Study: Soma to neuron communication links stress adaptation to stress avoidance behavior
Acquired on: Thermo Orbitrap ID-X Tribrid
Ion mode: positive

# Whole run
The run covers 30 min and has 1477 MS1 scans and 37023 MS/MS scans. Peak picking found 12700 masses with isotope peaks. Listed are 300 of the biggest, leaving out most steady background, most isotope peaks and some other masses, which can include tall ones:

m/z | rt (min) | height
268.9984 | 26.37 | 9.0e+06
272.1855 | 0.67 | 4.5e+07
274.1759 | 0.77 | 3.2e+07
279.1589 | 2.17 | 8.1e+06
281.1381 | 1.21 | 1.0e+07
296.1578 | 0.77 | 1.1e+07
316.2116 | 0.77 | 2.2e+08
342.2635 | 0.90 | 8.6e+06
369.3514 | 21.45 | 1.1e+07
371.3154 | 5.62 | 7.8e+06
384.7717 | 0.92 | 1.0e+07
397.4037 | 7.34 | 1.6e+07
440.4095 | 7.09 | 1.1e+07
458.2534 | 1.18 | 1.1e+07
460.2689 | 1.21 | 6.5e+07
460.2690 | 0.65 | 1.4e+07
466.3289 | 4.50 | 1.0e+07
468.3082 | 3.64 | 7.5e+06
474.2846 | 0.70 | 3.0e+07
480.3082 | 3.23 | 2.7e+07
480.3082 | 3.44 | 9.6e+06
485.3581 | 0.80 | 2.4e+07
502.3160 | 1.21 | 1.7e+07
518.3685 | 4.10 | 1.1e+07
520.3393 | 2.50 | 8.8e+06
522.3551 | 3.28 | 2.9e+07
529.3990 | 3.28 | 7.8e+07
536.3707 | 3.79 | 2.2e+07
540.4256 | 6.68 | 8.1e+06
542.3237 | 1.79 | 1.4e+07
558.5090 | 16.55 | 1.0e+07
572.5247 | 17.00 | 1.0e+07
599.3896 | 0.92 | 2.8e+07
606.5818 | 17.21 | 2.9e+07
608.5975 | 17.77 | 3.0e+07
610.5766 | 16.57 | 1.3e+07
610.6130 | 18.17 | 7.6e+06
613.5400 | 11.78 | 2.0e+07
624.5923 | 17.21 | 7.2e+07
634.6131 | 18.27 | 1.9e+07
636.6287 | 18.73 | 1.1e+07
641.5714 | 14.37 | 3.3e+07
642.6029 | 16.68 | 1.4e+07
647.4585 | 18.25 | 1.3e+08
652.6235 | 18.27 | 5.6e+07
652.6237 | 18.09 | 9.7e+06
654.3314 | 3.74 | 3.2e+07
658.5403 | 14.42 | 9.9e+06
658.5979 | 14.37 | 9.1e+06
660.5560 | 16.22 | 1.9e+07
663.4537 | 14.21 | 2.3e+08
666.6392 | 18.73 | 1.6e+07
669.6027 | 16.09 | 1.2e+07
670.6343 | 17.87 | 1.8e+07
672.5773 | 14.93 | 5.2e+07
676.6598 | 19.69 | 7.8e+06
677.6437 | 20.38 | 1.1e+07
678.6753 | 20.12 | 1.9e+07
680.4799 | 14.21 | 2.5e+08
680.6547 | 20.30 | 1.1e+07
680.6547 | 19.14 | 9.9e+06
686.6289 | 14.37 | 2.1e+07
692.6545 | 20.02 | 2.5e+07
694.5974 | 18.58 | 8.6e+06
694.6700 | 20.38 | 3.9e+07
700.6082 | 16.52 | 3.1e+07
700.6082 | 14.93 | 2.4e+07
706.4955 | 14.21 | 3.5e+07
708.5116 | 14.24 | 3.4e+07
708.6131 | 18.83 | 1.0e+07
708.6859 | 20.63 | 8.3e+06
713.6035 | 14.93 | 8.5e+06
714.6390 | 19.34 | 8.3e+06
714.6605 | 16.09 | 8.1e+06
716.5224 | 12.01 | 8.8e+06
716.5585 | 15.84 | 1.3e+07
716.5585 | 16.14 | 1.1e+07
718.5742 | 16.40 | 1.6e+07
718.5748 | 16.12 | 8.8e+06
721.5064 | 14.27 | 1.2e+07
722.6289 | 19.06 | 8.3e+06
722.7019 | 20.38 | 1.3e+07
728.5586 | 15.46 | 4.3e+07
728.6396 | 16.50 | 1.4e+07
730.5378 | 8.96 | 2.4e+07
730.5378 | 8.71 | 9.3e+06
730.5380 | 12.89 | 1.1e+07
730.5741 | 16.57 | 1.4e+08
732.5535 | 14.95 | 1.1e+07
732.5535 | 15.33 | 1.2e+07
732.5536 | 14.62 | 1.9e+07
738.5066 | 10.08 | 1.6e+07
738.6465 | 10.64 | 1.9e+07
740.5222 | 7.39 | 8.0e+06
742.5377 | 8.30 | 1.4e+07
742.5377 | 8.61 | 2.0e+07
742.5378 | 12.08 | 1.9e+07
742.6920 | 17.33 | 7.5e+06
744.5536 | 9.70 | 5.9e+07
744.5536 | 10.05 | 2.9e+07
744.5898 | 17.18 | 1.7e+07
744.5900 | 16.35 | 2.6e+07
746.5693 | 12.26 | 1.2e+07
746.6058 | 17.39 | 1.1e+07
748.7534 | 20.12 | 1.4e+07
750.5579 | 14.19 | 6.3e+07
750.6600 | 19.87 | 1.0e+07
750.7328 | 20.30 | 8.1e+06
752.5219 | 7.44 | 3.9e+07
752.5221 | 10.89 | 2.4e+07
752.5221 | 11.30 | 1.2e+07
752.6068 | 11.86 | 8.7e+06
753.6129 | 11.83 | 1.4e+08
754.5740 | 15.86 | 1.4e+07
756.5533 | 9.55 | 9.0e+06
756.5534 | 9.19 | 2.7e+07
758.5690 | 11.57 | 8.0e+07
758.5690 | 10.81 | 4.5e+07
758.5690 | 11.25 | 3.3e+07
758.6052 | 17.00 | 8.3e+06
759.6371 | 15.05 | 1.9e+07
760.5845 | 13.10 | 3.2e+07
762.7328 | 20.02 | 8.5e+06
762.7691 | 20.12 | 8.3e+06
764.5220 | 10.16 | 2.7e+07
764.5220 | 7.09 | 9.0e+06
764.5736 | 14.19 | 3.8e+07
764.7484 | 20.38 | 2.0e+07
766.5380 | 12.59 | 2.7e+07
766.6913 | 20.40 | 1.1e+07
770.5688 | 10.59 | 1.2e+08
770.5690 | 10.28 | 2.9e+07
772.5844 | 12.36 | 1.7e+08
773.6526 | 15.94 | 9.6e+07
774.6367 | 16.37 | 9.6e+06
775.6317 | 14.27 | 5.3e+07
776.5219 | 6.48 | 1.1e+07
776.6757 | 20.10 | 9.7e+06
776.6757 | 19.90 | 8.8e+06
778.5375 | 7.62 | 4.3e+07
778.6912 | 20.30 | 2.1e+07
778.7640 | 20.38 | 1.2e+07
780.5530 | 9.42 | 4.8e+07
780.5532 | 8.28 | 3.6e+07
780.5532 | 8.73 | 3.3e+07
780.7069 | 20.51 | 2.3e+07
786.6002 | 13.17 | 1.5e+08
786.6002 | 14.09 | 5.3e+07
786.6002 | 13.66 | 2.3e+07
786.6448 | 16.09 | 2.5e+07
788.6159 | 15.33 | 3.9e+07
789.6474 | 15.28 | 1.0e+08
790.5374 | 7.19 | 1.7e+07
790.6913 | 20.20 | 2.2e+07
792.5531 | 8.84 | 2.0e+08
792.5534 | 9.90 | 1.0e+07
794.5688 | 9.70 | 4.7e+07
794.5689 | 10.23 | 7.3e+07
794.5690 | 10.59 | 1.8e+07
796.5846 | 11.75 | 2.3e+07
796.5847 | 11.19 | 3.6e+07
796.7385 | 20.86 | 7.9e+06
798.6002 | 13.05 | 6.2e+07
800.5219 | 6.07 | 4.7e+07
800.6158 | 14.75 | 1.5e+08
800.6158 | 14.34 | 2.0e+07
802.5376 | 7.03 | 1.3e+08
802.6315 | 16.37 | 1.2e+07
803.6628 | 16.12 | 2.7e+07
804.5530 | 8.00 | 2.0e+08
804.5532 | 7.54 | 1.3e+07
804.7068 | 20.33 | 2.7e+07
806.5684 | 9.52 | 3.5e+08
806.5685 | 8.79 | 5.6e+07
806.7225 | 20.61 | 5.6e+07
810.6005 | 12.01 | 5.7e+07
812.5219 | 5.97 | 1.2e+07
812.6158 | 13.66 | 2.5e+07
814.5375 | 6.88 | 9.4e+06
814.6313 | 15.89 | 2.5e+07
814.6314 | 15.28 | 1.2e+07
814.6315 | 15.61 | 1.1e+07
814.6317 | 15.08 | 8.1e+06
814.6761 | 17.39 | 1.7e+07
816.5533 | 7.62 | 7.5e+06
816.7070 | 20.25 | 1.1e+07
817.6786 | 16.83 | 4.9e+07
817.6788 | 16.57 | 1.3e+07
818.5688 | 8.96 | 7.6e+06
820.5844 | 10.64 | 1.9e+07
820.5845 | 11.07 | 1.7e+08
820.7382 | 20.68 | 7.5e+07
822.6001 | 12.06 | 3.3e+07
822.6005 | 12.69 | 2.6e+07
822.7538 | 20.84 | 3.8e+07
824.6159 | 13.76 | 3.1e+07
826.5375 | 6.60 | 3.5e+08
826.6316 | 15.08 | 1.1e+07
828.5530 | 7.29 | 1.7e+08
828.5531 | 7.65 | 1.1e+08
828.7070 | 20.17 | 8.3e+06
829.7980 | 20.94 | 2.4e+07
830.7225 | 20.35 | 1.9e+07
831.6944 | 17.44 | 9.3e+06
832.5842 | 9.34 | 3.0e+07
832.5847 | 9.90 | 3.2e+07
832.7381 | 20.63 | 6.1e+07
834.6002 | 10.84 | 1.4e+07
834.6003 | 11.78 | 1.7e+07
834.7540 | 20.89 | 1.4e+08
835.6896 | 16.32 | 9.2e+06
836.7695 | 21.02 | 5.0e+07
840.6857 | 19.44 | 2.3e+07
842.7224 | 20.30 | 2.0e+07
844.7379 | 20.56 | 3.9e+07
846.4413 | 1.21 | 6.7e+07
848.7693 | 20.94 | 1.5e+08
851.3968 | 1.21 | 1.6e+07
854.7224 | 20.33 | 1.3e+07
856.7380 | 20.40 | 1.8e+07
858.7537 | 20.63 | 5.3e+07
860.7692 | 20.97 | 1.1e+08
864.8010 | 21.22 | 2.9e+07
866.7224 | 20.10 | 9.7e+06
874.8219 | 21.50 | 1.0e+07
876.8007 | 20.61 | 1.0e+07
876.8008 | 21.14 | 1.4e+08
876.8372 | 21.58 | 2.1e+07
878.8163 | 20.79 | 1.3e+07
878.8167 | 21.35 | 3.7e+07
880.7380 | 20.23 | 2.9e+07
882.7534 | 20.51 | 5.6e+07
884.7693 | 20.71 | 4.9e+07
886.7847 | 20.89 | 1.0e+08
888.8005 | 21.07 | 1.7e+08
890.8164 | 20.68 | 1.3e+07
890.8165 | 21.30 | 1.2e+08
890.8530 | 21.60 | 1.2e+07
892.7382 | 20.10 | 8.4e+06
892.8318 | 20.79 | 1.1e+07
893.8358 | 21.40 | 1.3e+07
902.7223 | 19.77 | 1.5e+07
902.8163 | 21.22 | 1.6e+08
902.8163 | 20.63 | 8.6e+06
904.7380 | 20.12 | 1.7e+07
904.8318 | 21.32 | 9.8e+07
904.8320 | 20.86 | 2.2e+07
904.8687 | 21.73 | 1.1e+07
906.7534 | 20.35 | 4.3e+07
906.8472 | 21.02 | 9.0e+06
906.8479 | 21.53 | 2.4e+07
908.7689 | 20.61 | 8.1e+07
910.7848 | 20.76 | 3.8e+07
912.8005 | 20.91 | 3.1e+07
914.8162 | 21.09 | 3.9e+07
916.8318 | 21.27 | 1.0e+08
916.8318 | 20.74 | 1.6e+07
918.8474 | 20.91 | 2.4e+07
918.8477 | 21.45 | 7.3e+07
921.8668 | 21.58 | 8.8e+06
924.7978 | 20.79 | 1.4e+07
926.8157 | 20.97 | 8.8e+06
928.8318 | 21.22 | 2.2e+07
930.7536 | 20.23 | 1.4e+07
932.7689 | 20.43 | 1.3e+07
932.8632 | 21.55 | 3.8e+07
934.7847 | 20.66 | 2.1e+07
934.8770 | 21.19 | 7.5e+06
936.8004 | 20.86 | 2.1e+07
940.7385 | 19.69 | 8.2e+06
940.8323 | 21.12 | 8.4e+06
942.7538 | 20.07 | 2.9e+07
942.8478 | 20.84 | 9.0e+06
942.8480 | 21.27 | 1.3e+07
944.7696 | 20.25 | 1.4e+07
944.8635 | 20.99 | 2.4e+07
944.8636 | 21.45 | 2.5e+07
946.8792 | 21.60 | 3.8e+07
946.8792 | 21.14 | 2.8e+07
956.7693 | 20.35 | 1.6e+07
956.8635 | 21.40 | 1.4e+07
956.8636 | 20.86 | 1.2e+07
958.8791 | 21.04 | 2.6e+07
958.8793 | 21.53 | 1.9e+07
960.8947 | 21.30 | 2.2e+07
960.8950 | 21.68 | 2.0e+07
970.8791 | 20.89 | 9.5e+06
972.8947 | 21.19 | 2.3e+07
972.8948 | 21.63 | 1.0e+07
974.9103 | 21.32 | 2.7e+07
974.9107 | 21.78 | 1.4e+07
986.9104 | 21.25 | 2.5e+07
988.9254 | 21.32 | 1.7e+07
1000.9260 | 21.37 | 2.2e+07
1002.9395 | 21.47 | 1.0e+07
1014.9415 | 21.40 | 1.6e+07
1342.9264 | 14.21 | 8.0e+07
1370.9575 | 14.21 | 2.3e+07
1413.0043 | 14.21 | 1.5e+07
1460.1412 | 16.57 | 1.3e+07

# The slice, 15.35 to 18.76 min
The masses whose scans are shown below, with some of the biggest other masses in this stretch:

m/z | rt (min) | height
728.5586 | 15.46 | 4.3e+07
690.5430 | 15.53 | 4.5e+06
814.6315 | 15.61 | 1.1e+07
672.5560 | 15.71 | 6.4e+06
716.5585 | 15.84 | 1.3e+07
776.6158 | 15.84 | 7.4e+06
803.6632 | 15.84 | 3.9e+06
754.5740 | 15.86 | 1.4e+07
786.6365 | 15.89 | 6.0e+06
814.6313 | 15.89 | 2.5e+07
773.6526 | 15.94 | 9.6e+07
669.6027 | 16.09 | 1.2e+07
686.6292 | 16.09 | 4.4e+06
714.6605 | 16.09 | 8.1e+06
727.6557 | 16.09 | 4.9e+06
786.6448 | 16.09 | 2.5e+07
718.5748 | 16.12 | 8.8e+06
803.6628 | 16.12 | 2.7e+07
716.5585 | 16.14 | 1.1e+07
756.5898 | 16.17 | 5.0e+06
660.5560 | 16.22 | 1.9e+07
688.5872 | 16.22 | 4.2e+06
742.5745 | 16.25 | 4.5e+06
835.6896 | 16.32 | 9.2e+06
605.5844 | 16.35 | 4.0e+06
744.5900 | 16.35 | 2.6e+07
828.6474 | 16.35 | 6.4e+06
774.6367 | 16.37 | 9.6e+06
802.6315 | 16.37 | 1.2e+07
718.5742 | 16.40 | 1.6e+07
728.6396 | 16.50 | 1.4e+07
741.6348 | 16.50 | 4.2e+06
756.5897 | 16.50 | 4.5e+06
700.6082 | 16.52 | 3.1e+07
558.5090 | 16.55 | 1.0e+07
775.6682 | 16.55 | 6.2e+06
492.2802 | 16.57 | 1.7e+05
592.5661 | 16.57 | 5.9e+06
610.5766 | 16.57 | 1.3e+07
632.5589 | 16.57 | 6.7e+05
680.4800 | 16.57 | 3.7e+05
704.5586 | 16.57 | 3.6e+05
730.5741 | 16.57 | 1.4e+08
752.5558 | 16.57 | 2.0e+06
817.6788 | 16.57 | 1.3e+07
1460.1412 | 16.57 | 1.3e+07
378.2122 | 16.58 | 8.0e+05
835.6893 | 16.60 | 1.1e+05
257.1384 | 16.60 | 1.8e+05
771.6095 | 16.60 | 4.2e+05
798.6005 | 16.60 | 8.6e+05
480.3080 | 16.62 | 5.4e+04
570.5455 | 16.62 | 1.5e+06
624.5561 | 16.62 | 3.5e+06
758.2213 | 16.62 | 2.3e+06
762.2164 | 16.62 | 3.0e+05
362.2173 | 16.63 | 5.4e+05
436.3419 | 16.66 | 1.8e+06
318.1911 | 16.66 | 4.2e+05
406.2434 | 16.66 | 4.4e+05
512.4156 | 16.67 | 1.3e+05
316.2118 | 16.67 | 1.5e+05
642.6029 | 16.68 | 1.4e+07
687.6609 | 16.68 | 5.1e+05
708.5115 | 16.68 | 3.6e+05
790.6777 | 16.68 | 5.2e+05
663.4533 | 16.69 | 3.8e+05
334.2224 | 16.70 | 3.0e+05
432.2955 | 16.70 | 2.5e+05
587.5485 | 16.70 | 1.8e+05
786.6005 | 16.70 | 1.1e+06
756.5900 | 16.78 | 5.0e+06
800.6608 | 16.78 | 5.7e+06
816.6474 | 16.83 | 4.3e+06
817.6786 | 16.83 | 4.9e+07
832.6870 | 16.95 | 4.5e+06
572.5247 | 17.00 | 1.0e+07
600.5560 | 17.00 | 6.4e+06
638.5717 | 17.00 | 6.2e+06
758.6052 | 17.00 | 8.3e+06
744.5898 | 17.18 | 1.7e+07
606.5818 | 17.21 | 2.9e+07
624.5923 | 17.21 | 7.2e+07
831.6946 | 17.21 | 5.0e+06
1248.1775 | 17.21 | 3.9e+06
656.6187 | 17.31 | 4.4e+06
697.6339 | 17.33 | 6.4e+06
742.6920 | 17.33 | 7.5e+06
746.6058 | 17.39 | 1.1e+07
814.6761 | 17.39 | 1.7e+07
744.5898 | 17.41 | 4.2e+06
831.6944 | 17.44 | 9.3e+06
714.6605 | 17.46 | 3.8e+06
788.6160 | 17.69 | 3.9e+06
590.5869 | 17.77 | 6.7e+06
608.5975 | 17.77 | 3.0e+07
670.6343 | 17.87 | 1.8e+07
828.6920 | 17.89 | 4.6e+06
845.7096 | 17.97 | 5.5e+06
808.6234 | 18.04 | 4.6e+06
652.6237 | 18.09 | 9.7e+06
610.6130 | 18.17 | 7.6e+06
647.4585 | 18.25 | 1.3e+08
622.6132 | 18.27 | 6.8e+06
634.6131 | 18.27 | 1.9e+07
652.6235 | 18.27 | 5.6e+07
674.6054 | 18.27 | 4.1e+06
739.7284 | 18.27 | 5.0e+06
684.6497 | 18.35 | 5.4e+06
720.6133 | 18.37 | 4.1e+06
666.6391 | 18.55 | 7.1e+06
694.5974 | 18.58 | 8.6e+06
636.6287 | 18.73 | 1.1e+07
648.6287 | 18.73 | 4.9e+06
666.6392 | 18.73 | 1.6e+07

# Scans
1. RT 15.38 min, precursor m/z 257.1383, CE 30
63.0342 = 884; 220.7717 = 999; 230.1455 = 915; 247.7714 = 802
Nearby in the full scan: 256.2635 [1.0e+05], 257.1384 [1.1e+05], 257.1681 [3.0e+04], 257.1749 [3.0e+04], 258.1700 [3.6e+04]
Best ion formula, uncertain: C13H21O5+. This ion alone may not settle the call.

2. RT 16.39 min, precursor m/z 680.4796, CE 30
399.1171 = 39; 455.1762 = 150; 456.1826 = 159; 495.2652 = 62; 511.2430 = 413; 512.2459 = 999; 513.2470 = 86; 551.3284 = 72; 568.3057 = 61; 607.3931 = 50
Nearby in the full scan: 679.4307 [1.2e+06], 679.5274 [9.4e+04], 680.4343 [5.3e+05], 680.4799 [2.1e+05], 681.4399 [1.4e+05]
Best ion formula, uncertain: C42H67NO4P+. This scan alone may not settle the call. Much of the strong signal is not assigned to this ion. The spectrum may be mixed.

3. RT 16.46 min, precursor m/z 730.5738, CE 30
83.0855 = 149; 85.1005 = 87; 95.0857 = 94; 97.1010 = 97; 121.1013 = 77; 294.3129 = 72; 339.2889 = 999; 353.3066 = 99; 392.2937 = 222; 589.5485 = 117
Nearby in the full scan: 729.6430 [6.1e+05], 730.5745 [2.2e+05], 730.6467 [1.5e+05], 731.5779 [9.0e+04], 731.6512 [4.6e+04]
Likely formula C41H80NO7P ([M+H]+, ion C41H81NO7P+). Class: Glycerophospholipids.
Fragment ions:
83.0855: C6H11+
85.1005: C6H13+
95.0857: C7H11+
97.1010: C7H13+
121.1013: C9H13+
339.2889: C21H39O3+
392.2937: C27H38NO+

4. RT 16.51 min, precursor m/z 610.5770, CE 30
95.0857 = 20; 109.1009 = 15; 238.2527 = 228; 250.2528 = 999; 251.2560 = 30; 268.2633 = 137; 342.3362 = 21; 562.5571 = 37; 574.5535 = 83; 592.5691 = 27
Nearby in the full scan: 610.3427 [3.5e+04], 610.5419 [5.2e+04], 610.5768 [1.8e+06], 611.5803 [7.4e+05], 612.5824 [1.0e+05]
[M+H]+ of Cer 38:1;O3, C38H75NO4.
Fragment ions:
238.2527: C16H32N+
250.2528: C17H32N+
268.2633: C17H34NO+
574.5535: C38H72NO2+ loss of 2 H2O

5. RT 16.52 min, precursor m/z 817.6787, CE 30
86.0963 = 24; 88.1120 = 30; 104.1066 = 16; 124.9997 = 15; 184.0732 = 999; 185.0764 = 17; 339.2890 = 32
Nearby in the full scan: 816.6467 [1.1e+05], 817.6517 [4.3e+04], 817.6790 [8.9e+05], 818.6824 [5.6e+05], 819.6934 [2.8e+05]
Best ion formula, uncertain: C46H94N2O7P+. This ion alone may not settle the call.
Fragment ions:
184.0732: C5H15NO4P+

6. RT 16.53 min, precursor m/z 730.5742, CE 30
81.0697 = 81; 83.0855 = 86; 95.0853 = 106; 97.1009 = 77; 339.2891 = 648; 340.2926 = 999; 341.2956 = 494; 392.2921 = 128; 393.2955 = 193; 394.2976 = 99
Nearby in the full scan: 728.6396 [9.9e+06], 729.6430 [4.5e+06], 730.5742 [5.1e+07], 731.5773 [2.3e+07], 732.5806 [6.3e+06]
Ion formula C41H81NO7P+; adduct and structure open. Class: Glycerophospholipids.
Fragment ions:
81.0697: C6H9+
83.0855: C6H11+
95.0853: C7H11+
97.1009: C7H13+
339.2891: C21H39O3+
392.2921: C20H43NO4P+

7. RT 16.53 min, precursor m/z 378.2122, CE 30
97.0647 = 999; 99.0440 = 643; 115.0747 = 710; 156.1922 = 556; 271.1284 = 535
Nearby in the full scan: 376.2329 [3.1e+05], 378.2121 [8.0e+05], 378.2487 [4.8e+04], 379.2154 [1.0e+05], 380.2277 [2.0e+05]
Ion formula C17H32NO8+; adduct and structure open. This scan alone may not settle the call.
Fragment ions:
97.0647: C6H9O+
99.0440: C5H7O2+
115.0747: C6H11O2+

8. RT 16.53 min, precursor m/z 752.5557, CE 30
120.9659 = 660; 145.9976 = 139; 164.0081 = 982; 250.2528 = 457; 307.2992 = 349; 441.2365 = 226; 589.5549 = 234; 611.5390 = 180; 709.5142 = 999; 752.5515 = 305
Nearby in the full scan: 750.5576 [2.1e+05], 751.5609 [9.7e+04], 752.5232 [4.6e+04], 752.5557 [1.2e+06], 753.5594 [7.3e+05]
Comes out with scan 3, and the two masses fit one molecule, C41H80NO7P, as [M+H]+ there and [M+Na]+ here. Probably PE O-36:2, C41H80NO7P, as [M+Na]+. This ion alone may not settle the call.
Fragment ions:
145.9976: C2H6NNaO3P+
164.0081: C2H8NNaO4P+
250.2528: C17H32N+
307.2992: C21H39O+
441.2365: C21H39NaO6P+
589.5549: C39H73O3+
709.5142: C39H75NaO7P+ loss of C2H5N
752.5515: C41H80NNaO7P+ (precursor)

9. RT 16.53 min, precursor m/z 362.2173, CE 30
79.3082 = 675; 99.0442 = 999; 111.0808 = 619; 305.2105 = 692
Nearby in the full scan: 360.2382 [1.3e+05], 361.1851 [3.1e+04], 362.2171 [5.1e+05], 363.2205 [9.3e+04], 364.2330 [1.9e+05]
Best ion formula, uncertain: C17H32NO7+. This scan alone may not settle the call.
Fragment ions:
99.0442: C5H7O2+
111.0808: C7H11O+

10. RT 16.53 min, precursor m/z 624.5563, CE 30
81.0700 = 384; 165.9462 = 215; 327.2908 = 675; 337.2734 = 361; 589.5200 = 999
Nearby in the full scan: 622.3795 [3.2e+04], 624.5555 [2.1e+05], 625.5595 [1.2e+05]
Ion formula C38H74NO5+; adduct and structure open.
Fragment ions:
81.0700: C6H9+
327.2908: C23H37N+•
337.2734: C21H37O3+

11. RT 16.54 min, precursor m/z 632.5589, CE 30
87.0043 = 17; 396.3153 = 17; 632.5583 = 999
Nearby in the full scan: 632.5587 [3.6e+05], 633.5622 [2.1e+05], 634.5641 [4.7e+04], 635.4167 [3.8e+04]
Elutes with scan 4, and together they fit one molecule, C38H75NO4, as [M+H]+ there and [M+Na]+ here. A weak lead: Cer 38:1;O3, C38H75NO4, [M+Na]+. This ion alone may not settle the call.
Fragment ions:
87.0043: CH4NaO3+
632.5583: C38H75NNaO4+ (precursor)

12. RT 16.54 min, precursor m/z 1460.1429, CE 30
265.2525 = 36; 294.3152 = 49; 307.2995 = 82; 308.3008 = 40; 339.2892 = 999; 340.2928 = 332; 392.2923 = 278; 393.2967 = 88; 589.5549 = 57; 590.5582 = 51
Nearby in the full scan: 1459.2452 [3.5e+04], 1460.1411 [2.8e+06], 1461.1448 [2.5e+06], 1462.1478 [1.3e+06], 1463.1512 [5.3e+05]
Elutes with scan 3, and the two masses fit one molecule, C41H80NO7P, as [M+H]+ there and [2M+H]+ here. Probably PE O-36:2, C41H80NO7P, as [2M+H]+. This ion alone may not settle the call.
Fragment ions:
294.3152: C20H40N+
307.2995: C21H39O+
339.2892: C21H39O3+
392.2923: C20H43NO4P+

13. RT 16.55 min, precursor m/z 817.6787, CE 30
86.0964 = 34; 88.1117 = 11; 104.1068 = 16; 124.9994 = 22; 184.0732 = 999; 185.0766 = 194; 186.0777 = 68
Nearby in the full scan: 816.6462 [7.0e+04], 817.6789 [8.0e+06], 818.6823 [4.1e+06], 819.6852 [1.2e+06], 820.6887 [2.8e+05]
Best ion formula, uncertain: C46H94N2O7P+. This ion alone may not settle the call.
Fragment ions:
184.0732: C5H15NO4P+

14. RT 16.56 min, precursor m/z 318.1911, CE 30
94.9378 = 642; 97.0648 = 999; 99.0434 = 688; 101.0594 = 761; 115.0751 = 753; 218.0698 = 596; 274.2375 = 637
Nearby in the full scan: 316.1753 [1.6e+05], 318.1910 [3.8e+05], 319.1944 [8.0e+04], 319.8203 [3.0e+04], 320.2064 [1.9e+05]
Ion formula C15H28NO6+; adduct and structure open. This scan alone may not settle the call.
Fragment ions:
97.0648: C6H9O+
99.0434: C5H7O2+
101.0594: C5H9O2+
115.0751: C6H11O2+

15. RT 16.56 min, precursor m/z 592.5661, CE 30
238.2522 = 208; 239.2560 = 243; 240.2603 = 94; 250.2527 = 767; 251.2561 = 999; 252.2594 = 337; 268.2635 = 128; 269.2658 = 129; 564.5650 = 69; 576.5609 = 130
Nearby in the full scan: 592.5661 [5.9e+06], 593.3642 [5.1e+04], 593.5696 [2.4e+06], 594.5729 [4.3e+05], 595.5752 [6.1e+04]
Comes out with scan 4, and the two masses fit one molecule, C38H75NO4, as [M+H]+ there and [M+H-H2O]+ here. The ion is then C38H74NO3+.

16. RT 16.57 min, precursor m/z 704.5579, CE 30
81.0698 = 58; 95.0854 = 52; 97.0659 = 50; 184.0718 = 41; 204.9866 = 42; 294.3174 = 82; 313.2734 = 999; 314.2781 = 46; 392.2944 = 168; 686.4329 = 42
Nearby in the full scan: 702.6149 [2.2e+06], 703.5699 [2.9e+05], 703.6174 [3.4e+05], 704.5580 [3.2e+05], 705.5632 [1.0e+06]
Low-mass fragments fit 95.0854 C7H11+, 81.0698 C6H9+. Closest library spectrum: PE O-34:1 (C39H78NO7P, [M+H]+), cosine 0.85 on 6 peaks; too weak to name it.

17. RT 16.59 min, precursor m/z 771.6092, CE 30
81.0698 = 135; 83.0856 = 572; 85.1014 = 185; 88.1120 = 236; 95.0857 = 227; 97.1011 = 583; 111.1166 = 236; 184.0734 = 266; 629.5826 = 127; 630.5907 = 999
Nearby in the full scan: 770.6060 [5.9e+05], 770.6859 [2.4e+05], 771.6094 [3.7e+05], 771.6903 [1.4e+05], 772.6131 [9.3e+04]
Best ion formula, uncertain: C44H85NO7P+. The selected precursor is its M+1 isotope peak.

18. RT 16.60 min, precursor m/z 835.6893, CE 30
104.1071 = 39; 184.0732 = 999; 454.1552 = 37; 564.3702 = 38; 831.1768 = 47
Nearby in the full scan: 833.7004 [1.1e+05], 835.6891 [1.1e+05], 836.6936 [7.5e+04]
Likely formula C46H95N2O8P ([M+H]+, ion C46H96N2O8P+).
Fragment ions:
184.0732: C5H15NO4P+

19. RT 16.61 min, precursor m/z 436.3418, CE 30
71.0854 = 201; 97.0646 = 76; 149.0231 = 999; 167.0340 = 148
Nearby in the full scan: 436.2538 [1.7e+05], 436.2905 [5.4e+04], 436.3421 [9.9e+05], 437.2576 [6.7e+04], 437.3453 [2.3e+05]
Likely formula C26H42O4 ([M+NH4]+, ion C26H46NO4+). Class: Benzene and substituted derivatives.
Ranked candidates for C26H42O4 [M+NH4]+:
11% Dinonyl phthalate, CCCCCCCCCOC(=O)c1ccccc1C(=O)OCCCCCCCCC
5% Octyl decyl phthalate, CCCCCCCCCCOC(=O)c1ccccc1C(=O)OCCCCCCCC
4% 1-O-heptyl 2-O-undecyl benzene-1,2-dicarboxylate, CCCCCCCCCCCOC(=O)c1ccccc1C(=O)OCCCCCCC
3% bis(2-ethylheptyl) benzene-1,2-dicarboxylate, CCCCCC(CC)COC(=O)c1ccccc1C(=O)OCC(CC)CCCCC
77% other
Fragment ions:
71.0854: C5H11+
97.0646: C6H9O+
149.0231: C8H5O3+
167.0340: C8H7O4+

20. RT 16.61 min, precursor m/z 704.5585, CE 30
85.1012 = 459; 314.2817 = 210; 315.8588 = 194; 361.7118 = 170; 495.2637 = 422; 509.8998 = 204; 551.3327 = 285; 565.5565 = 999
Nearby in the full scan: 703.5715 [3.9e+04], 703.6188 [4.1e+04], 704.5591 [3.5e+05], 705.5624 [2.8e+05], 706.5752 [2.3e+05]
Best ion formula, uncertain: C39H79NO7P+. This scan alone may not settle the call.

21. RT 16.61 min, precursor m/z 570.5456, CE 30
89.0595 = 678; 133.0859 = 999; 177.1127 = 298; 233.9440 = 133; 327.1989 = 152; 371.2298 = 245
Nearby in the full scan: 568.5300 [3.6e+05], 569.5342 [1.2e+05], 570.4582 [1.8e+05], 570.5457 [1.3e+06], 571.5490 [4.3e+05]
Best ion formula, uncertain: C35H72NO4+. This scan alone may not settle the call.

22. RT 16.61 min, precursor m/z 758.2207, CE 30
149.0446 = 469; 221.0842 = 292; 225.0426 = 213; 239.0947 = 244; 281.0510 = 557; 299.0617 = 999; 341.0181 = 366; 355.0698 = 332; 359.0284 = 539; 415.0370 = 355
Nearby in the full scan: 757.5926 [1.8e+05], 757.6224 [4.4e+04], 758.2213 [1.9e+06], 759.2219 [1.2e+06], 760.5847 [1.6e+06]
Low-mass fragments fit 149.0446 C5H9O5+.

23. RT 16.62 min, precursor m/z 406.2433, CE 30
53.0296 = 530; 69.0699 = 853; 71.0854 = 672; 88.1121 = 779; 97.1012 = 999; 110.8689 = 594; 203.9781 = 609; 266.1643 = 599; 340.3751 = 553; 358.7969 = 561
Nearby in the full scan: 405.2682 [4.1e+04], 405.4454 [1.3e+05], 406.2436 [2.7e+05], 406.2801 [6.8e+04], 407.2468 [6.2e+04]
Best ion formula, uncertain: C19H36NO8+. This scan alone may not settle the call.

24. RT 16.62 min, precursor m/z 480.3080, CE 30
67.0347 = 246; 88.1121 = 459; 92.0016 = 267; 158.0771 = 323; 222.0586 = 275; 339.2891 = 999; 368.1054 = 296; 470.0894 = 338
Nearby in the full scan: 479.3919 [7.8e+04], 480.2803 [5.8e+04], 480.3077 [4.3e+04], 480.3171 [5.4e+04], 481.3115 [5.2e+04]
Neutral losses: C2H8NO4P to 339.2891. Low-mass fragments fit 88.1121 C5H14N+. The spectrum may be mixed.

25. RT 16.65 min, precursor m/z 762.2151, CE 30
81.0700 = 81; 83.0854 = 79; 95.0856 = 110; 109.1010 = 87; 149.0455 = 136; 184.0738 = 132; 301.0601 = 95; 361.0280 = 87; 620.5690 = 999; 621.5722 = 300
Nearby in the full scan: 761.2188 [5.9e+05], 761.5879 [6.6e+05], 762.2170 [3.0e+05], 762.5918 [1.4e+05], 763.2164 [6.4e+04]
Low-mass fragments fit 149.0455 C6H5N4O+, 109.1010 C8H13+, 95.0856 C7H11+, 83.0854 C6H11+, 81.0700 C6H9+. The spectrum may be mixed.

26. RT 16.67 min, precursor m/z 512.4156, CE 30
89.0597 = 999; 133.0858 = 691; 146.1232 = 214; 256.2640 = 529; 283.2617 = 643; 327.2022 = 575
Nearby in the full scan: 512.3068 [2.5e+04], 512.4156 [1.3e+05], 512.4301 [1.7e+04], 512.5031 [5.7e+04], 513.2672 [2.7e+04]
Likely formula C26H54O8 ([M+NH4]+, ion C26H58NO8+).

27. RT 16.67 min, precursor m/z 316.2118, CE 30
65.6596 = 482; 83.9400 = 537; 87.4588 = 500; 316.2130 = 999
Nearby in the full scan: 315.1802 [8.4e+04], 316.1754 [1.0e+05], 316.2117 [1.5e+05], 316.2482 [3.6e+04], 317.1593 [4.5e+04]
Best ion formula, uncertain: C16H30NO5+. This scan alone may not settle the call. Much of the strong signal is not assigned to this ion.

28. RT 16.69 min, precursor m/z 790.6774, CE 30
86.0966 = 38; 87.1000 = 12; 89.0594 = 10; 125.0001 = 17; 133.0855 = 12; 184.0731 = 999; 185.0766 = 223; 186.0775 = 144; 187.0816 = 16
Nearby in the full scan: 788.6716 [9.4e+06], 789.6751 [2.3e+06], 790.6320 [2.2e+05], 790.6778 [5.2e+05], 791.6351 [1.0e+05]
Best ion formula, uncertain: C44H93N3O6P+. This ion alone may not settle the call.
Fragment ions:
184.0731: C5H15NO4P+

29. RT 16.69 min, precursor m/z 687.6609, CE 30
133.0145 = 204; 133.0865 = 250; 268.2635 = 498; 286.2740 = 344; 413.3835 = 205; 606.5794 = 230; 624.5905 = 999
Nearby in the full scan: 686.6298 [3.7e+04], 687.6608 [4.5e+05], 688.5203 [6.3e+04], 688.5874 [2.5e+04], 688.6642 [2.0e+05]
Candidate ion formulas, none certain: C41H87N2O5+ 0.76. Assuming C41H87N2O5+: fragments: 624.5905 C39H78NO4+, 606.5794 C39H76NO3+, 286.2740 C17H36NO2+, 268.2635 C17H34NO+.

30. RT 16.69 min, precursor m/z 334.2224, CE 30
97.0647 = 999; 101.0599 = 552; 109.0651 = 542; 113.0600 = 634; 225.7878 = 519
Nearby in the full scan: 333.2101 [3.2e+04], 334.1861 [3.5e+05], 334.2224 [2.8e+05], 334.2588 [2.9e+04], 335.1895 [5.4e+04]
Ion formula C16H32NO6+; adduct and structure open.
Fragment ions:
97.0647: C6H9O+
101.0599: C5H9O2+
109.0651: C7H9O+
113.0600: C6H9O2+

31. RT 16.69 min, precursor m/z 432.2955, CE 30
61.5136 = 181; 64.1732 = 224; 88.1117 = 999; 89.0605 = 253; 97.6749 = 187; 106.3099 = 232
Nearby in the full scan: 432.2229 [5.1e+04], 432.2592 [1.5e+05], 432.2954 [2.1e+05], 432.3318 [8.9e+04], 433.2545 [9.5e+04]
Best ion formula, uncertain: C22H42NO7+. This scan alone may not settle the call. The spectrum may be mixed.

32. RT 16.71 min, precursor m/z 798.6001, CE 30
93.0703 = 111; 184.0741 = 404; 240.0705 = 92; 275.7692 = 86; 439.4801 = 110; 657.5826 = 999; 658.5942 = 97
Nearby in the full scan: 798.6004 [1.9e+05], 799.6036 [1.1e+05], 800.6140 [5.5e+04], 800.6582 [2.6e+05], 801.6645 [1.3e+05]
Ion formula C45H85NO8P+; adduct and structure open.
Fragment ions:
93.0703: C7H9+

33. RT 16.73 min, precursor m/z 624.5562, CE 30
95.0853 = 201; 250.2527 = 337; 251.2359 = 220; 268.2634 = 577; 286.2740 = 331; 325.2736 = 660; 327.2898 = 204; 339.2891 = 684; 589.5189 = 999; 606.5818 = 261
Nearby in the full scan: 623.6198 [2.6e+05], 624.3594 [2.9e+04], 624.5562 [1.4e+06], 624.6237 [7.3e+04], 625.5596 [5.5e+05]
Ion formula C38H74NO5+; adduct and structure open. Class: Glycerolipids.
Fragment ions:
95.0853: C7H11+
250.2527: C17H32N+
251.2359: C17H31O+
268.2634: C17H34NO+
286.2740: C17H36NO2+
325.2736: C20H37O3+
339.2891: C21H39O3+
589.5189: C38H69O4+ loss of H2O + NH3

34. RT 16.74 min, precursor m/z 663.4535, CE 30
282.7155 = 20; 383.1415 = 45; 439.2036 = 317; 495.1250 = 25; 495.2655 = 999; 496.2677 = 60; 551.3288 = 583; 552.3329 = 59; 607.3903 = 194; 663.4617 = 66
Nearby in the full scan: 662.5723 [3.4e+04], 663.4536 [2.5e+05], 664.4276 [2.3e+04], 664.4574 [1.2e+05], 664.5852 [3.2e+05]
C42H63O4P, seen as [M+H]+. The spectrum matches Tris(2,4-di-tert-butylphenyl)phosphate, CC(C)(C)c1ccc(OP(=O)(Oc2ccc(C(C)(C)C)cc2C(C)(C)C)Oc2ccc(C(C)(C)C)cc2C(C)(C)C)c(C(C)(C)C)c1 (MSI level 2).
Fragment ions:
439.2036: C26H32O4P+
495.2655: C30H40O4P+
551.3288: C34H48O4P+
607.3903: C38H56O4P+ loss of C4H8

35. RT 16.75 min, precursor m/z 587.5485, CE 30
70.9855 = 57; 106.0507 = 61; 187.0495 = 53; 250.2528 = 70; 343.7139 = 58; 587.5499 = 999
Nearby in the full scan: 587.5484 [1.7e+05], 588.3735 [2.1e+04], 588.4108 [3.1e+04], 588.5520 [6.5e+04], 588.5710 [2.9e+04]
Best ion formula, uncertain: C36H72N2NaO2+. This ion alone may not settle the call.

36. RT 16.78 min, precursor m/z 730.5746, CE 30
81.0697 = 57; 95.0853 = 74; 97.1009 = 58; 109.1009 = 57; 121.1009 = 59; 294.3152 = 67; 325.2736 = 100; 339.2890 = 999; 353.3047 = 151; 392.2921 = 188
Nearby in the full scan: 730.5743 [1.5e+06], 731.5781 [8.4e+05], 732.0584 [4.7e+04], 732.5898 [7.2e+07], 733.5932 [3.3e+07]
This mass peaks at the same time as that of scan 8, and the two masses fit one molecule, C41H80NO7P, as [M+Na]+ there and [M+H]+ here. The ion is then C41H81NO7P+.
Fragment ions:
81.0697: C6H9+
95.0853: C7H11+
97.1009: C7H13+
109.1009: C8H13+
121.1009: C9H13+
294.3152: C20H40N+
325.2736: C20H37O3+
339.2890: C21H39O3+
353.3047: C22H41O3+
392.2921: C20H43NO4P+

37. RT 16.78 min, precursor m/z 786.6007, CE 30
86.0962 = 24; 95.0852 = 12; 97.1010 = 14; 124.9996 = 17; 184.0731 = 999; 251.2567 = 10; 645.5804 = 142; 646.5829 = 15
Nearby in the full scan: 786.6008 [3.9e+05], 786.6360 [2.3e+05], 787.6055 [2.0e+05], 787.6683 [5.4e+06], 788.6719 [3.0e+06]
Ion formula C44H85NO8P+; adduct and structure open. Class: Glycerophospholipids.
Fragment ions:
184.0731: C5H15NO4P+
645.5804: C42H77O4+

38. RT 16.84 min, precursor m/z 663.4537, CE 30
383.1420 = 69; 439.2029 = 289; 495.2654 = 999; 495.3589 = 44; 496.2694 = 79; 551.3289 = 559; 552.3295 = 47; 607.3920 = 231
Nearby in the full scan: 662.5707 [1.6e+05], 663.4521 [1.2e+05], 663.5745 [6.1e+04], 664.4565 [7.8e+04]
Tris(2,4-di-tert-butylphenyl)phosphate, C42H63O4P, [M+H]+, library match (level 2). SMILES CC(C)(C)c1ccc(OP(=O)(Oc2ccc(C(C)(C)C)cc2C(C)(C)C)Oc2ccc(C(C)(C)C)cc2C(C)(C)C)c(C(C)(C)C)c1. Belongs to Organic acids and derivatives / Organic phosphoric acids and derivatives.
Fragment ions:
439.2029: C26H32O4P+
495.2654: C30H40O4P+
551.3289: C34H48O4P+

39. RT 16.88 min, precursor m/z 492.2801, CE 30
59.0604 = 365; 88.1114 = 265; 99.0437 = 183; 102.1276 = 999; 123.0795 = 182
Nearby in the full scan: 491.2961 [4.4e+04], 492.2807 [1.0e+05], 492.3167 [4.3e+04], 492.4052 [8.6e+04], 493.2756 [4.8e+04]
Low-mass fragments fit 102.1276 C6H16N+, 99.0437 C5H7O2+, 59.0604 C2H7N2+. The spectrum may be mixed.

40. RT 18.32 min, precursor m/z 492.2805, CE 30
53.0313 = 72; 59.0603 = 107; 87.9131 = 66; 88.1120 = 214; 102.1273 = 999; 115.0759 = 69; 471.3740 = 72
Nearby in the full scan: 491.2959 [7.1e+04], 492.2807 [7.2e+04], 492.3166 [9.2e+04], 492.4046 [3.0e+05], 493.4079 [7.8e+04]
Low-mass fragments fit 102.1273 C6H16N+, 88.1120 C5H14N+, 59.0603 C2H7N2+. The spectrum may be mixed.

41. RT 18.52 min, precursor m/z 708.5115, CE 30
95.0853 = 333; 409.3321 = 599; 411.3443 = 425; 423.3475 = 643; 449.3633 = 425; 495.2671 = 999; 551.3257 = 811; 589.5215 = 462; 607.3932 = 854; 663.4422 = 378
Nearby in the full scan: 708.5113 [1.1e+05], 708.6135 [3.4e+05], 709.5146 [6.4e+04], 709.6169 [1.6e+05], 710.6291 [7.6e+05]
Low-mass fragments fit 95.0853 C7H11+. The spectrum may be mixed.

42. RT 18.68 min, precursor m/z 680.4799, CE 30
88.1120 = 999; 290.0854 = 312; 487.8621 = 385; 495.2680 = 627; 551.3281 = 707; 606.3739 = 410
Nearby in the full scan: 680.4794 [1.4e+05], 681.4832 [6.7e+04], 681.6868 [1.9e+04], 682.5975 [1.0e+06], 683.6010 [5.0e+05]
Ion formula C42H67NO4P+; adduct and structure open. This ion alone may not settle the call.
Fragment ions:
551.3281: C34H48O4P+

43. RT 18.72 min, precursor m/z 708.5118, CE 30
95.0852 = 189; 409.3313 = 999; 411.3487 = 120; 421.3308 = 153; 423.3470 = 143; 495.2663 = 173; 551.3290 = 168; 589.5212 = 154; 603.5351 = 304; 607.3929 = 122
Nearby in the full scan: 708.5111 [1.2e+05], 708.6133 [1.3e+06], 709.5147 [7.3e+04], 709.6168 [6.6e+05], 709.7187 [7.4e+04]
Low-mass fragments fit 95.0852 C7H11+. The spectrum may be mixed.

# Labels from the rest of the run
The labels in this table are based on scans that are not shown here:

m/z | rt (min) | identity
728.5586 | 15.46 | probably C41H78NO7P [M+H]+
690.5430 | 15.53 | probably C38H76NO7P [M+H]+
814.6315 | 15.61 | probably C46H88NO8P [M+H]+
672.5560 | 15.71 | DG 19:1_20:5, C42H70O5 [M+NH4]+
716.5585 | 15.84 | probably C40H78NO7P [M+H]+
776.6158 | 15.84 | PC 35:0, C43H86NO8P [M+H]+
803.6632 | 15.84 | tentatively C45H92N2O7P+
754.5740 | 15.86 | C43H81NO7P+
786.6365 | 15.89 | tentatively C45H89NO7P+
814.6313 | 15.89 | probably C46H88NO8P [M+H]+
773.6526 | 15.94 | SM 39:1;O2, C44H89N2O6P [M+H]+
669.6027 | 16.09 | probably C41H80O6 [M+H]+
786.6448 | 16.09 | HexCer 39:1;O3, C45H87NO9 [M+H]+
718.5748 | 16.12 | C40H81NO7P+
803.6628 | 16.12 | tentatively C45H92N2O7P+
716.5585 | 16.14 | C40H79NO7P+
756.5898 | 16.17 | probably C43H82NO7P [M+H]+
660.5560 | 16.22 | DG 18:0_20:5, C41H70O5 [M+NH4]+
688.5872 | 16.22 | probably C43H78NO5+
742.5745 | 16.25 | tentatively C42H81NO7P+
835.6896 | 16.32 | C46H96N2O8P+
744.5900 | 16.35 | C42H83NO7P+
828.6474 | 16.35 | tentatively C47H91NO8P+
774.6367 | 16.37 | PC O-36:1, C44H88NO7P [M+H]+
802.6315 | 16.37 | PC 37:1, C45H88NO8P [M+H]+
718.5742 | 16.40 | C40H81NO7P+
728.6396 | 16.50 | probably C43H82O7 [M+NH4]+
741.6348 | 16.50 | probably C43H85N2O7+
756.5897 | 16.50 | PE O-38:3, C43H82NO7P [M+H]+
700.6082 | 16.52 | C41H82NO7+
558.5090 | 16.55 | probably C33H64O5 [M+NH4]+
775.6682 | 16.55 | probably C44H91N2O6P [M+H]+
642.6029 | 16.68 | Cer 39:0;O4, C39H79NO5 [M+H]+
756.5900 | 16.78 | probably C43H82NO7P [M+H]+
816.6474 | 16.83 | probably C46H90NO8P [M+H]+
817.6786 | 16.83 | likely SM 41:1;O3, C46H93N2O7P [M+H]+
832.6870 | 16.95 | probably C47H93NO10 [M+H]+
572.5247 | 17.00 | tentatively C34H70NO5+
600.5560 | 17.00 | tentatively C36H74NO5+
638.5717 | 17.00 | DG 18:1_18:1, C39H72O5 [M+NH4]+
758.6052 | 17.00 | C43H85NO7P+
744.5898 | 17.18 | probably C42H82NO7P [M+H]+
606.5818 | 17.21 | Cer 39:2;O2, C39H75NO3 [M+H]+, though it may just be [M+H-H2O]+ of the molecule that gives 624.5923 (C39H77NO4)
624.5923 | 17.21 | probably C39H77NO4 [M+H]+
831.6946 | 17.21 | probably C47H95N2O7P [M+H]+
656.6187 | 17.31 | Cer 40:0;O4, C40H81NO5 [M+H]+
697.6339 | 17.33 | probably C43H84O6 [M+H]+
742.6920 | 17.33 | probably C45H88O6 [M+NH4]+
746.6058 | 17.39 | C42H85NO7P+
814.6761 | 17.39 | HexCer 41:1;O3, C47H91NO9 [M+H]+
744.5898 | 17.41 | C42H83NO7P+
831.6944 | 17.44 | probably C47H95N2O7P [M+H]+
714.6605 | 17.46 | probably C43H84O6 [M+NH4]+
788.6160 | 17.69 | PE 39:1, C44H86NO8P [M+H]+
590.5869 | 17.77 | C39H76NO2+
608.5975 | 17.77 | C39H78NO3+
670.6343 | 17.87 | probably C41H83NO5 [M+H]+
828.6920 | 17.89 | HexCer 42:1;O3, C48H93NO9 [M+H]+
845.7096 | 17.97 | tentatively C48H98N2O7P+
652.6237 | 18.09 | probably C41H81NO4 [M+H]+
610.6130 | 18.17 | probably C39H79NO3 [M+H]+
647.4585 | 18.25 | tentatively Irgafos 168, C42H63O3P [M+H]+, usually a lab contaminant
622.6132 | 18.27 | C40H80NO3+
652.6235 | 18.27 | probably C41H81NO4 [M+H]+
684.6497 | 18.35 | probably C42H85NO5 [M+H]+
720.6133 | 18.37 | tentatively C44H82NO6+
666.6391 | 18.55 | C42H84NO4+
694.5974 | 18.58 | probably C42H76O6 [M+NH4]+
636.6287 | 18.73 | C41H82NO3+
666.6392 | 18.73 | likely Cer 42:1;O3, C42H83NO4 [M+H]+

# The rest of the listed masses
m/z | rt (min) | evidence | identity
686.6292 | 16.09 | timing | probably [M+NH4]+ of the molecule that gives 669.6027 (C41H80O6)
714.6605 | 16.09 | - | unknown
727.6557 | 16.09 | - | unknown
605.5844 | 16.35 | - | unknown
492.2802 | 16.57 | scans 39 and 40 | unknown
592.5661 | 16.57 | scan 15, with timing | probably [M+H-H2O]+ of the molecule that gives 610.5766 (Cer 38:1;O3)
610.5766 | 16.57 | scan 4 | Cer 38:1;O3, C38H75NO4 [M+H]+
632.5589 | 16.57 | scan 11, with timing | probably [M+Na]+ of the molecule that gives 610.5766 (Cer 38:1;O3)
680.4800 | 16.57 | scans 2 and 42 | tentatively C42H67NO4P+ (the spectrum may be mixed)
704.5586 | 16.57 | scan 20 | tentatively C39H79NO7P+
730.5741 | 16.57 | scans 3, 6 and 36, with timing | probably [M+H]+ of the molecule that gives 752.5558 (likely PE O-36:2)
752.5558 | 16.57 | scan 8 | likely PE O-36:2, C41H80NO7P [M+Na]+
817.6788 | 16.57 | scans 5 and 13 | tentatively C46H94N2O7P+
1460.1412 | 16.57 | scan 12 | likely PE O-36:2, C41H80NO7P [2M+H]+
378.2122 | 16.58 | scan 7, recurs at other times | probably C17H32NO8+ (perhaps background, or a peak's tail)
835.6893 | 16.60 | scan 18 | probably C46H95N2O8P [M+H]+
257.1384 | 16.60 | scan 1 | tentatively C13H21O5+
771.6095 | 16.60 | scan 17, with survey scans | probably an isotope peak of 770.6061
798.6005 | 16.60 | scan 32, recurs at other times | C45H85NO8P+ (perhaps background, or a peak's tail)
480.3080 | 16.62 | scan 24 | unknown
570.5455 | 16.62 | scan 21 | tentatively C35H72NO4+
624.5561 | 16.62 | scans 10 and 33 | C38H74NO5+
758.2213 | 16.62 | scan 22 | unknown
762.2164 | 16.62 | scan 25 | unknown
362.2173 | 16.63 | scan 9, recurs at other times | tentatively C17H32NO7+ (perhaps background, or a peak's tail)
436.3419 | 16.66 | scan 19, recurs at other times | probably C26H42O4 [M+NH4]+ (perhaps background, or a peak's tail)
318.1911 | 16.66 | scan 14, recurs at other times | probably C15H28NO6+ (perhaps background, or a peak's tail)
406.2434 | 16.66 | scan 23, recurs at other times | tentatively C19H36NO8+ (perhaps background, or a peak's tail)
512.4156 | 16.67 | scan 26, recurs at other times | probably C26H54O8 [M+NH4]+ (perhaps background, or a peak's tail)
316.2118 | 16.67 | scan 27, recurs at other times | tentatively C16H30NO5+ (the spectrum may be mixed) (perhaps background, or a peak's tail)
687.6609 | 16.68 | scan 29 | unknown
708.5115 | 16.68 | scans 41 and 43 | unknown
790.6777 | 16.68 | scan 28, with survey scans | probably an isotope peak of 787.6682, and not the ion that its scan alone suggests
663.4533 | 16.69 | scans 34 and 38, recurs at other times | putatively Tris(2,4-di-tert-butylphenyl)phosphate, C42H63O4P [M+H]+, usually a lab contaminant (perhaps background, or a peak's tail)
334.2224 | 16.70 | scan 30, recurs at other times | C16H32NO6+ (perhaps background, or a peak's tail)
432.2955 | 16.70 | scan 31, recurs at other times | tentatively C22H42NO7+ (the spectrum may be mixed) (perhaps background, or a peak's tail)
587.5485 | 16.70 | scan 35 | tentatively C36H72N2NaO2+
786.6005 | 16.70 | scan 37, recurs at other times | C44H85NO8P+ (perhaps background, or a peak's tail)
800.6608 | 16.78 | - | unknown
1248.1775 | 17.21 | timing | probably [2M+H]+ of the molecule that gives 624.5923 (C39H77NO4)
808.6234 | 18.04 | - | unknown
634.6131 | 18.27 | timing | probably [M+H-H2O]+ of the molecule that gives 652.6235 (C41H81NO4)
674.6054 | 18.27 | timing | probably [M+Na]+ of the molecule that gives 652.6235 (C41H81NO4)
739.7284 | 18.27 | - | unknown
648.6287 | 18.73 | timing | probably [M+H-H2O]+ of the molecule that gives 666.6392 (likely Cer 42:1;O3)

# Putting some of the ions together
- At 16.09 min, 2 masses probably come from one molecule, C41H80O6: 669.6027 [M+H]+ and 686.6292 [M+NH4]+.
- At 16.57 min, 3 masses probably come from one molecule, Cer 38:1;O3 (C38H75NO4): 610.5766 [M+H]+, 632.5589 [M+Na]+ and 592.5661 [M+H-H2O]+.
- At 16.57 min, 2 masses probably come from one molecule, likely PE O-36:2 (C41H80NO7P): 752.5558 [M+Na]+ and 730.5741 [M+H]+.
- At 17.21 min, 2 masses probably come from one molecule, C39H77NO4: 624.5923 [M+H]+ and 1248.1775 [2M+H]+.
- At 18.27 min, 3 masses probably come from one molecule, C41H81NO4: 652.6235 [M+H]+, 674.6054 [M+Na]+ and 634.6131 [M+H-H2O]+.
- At 18.73 min, 2 masses probably come from one molecule, likely Cer 42:1;O3 (C42H83NO4): 666.6392 [M+H]+ and 648.6287 [M+H-H2O]+.